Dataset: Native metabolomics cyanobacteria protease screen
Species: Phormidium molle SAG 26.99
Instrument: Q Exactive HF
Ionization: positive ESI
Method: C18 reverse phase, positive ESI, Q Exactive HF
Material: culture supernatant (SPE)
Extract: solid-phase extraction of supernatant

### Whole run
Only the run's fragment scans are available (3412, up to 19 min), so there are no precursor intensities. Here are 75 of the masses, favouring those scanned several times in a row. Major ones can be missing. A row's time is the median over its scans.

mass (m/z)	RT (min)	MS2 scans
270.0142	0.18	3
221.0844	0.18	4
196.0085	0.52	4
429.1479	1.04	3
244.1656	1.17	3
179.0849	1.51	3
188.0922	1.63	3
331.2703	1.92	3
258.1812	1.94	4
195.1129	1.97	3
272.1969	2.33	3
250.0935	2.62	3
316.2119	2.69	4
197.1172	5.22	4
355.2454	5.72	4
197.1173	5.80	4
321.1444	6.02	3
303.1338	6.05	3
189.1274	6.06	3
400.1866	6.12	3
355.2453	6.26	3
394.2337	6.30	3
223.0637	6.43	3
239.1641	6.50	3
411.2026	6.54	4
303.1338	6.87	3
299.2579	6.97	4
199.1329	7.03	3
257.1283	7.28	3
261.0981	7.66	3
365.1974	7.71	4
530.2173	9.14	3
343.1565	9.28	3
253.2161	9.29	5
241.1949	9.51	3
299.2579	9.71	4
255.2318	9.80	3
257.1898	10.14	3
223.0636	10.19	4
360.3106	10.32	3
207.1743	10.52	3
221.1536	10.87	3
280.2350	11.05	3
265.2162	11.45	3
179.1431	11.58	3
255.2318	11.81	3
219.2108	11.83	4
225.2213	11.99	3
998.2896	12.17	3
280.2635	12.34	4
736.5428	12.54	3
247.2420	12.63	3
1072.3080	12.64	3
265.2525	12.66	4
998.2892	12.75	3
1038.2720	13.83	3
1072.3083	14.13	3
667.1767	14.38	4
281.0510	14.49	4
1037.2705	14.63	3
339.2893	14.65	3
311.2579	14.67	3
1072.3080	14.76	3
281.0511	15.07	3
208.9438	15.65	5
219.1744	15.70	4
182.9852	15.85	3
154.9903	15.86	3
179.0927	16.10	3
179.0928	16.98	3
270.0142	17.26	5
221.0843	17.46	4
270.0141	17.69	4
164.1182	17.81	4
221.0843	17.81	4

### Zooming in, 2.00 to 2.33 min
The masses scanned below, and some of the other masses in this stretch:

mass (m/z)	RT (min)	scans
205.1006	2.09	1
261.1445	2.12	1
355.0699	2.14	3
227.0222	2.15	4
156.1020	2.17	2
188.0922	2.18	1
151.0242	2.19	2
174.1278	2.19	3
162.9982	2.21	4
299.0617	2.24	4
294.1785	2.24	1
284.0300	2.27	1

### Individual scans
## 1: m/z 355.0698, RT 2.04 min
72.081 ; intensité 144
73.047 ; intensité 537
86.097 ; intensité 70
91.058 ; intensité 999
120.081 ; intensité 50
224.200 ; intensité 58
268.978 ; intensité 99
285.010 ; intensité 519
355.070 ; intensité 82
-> Likely siloxane background ion.

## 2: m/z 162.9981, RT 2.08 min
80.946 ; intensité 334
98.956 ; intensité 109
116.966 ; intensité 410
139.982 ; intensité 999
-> Likely inorganic or metal-containing ion.

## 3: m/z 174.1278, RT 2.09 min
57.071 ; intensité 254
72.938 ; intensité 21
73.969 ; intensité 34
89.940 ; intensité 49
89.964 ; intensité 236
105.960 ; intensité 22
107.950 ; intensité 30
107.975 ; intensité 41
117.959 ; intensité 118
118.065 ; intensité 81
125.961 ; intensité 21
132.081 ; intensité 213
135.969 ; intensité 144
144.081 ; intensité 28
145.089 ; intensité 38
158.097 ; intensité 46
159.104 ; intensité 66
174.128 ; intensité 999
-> Tentatively 2,2,4-Trimethyl-1,2-dihydroquinoline, CC1=CC(C)(C)Nc2ccccc21 (C12H15N, [M+H]+).
Peaks:
57.071 C4H9+
118.065 C8H8N+ (C4H8 lost)
132.081 C9H10N+ (C3H6 lost)
144.081 C10H10N+ (C2H6 lost)
145.089 C10H11N+•
158.097 C11H12N+ (CH4 lost)
159.104 C11H13N+•
174.128 precursor
Ranked candidates for C12H15N [M+H]+:
2,2,4-Trimethyl-1,2-dihydroquinoline, CC1=CC(C)(C)Nc2ccccc21, p=65%
3-tert-butyl-1H-indole, CC(C)(C)c1c[nH]c2ccccc12, p=6%
2-tert-butyl-3H-indole, CC(C)(C)C1=Nc2ccccc2C1, p=4%
other, p=25%

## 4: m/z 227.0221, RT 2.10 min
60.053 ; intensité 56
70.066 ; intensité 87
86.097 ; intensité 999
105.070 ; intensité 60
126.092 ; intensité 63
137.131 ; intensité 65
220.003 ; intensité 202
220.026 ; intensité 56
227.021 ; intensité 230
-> Likely inorganic or metal-containing ion. This scan alone may not settle the call.

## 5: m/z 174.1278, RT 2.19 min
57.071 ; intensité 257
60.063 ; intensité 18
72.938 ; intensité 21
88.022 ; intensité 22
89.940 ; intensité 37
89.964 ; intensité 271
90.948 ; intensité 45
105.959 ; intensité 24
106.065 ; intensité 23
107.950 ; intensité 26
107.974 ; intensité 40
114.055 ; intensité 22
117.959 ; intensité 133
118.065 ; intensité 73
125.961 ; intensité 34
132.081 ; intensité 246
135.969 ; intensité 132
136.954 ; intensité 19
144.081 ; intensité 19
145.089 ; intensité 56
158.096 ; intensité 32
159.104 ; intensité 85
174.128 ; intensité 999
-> The ion is C12H16N+.
Peaks:
57.071 C4H9+
106.065 C7H8N+ (C5H8 lost)
118.065 C8H8N+ (C4H8 lost)
132.081 C9H10N+ (C3H6 lost)
144.081 C10H10N+ (C2H6 lost)
145.089 C10H11N+•
158.096 C11H12N+ (CH4 lost)
159.104 C11H13N+•
174.128 precursor

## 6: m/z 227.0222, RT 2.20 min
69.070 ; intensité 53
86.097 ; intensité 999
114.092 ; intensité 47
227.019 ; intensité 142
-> Likely inorganic or metal-containing ion. This scan alone may not settle the call.

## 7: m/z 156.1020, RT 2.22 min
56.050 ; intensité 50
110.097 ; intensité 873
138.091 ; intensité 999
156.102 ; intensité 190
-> Ion C8H14NO2+, likely [M+H]+ of C8H13NO2; structure open.
Peaks:
56.050 C3H6N+
110.097 C7H12N+ (CH2O2 lost)
138.091 C8H12NO+ (H2O lost)
156.102 precursor

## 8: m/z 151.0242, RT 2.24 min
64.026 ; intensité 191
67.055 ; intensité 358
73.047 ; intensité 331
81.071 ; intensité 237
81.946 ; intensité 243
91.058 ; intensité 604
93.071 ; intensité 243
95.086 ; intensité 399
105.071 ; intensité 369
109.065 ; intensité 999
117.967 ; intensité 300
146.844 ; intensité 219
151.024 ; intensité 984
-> No confident formula. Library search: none.

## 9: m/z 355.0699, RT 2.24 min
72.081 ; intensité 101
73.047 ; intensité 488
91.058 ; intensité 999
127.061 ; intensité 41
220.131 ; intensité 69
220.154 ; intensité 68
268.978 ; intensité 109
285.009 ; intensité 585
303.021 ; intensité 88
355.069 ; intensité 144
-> Likely siloxane background ion.

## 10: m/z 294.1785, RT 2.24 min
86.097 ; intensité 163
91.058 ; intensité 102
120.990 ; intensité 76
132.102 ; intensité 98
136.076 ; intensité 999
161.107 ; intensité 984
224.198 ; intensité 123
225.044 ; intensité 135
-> Tentatively N-[4-[3-acetamidopropyl(acetyl)amino]butyl]acetamide, CC(=O)NCCCCN(CCCNC(C)=O)C(C)=O (C13H25N3O3, [M+Na]+). Another ion of the same compound would help confirm this.
Peaks:
86.097 C5H12N+
120.990 C4H2NaO3+
132.102 C6H14NO2+
136.076 C8H10NO+
161.107 C10H13N2+

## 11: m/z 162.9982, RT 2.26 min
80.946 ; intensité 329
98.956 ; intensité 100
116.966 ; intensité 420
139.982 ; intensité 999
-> Likely inorganic or metal-containing ion.

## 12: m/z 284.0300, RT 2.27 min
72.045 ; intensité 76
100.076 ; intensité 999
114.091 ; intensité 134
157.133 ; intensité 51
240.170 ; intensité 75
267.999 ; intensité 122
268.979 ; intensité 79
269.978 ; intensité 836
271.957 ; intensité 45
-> By mass alone: 72.045 C3H6NO+. No confident formula. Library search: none.

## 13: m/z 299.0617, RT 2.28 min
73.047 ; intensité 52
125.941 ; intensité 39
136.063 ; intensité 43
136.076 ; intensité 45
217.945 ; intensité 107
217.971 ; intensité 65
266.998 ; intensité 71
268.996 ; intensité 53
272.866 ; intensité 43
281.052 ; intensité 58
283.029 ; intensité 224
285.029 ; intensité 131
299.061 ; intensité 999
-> Likely metal adduct ion.

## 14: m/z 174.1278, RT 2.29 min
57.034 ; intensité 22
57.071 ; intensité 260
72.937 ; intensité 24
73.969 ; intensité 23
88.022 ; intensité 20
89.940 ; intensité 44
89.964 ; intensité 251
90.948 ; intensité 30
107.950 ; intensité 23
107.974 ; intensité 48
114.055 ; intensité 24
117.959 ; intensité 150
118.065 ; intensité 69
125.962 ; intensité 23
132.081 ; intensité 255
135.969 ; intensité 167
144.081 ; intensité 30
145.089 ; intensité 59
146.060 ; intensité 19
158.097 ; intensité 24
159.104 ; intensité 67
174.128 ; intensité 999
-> Tentatively 2,2,4-Trimethyl-1,2-dihydroquinoline, CC1=CC(C)(C)Nc2ccccc21 (C12H15N, [M+H]+).
Peaks:
57.071 C4H9+
118.065 C8H8N+ (C4H8 lost)
132.081 C9H10N+ (C3H6 lost)
144.081 C10H10N+ (C2H6 lost)
145.089 C10H11N+•
158.097 C11H12N+ (CH4 lost)
159.104 C11H13N+•
174.128 precursor
Ranked candidates for C12H15N [M+H]+:
2,2,4-Trimethyl-1,2-dihydroquinoline, CC1=CC(C)(C)Nc2ccccc21, p=65%
3-tert-butyl-1H-indole, CC(C)(C)c1c[nH]c2ccccc12, p=6%
2-tert-butyl-3H-indole, CC(C)(C)C1=Nc2ccccc2C1, p=4%
other, p=25%

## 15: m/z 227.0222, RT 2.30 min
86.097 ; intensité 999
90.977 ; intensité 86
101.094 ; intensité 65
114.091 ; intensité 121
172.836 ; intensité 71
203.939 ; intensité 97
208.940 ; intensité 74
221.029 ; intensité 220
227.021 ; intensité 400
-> Likely inorganic or metal-containing ion. This scan alone may not settle the call.

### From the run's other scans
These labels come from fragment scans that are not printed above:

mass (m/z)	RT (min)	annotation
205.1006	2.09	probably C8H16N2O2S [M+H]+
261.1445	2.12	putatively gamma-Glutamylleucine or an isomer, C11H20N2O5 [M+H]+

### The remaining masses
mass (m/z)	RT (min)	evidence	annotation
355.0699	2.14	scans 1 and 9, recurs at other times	probably a siloxane background ion (perhaps background, or a peak's tail)
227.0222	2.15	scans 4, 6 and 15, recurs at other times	probably an inorganic or metal-containing ion (perhaps background, or a peak's tail)
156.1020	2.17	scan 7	probably C8H13NO2 [M+H]+
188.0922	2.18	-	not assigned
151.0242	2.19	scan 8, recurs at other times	not assigned (perhaps background, or a peak's tail)
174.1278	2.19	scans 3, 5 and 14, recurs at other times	tentatively 2,2,4-Trimethyl-1,2-dihydroquinoline, C12H15N [M+H]+, usually a lab contaminant (perhaps background, or a peak's tail)
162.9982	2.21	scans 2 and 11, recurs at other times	probably an inorganic or metal-containing ion (perhaps background, or a peak's tail)
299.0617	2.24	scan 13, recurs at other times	probably a metal adduct ion (perhaps background, or a peak's tail)
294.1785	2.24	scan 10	tentatively N-[4-[3-acetamidopropyl(acetyl)amino]butyl]acetamide, C13H25N3O3 [M+Na]+
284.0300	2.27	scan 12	not assigned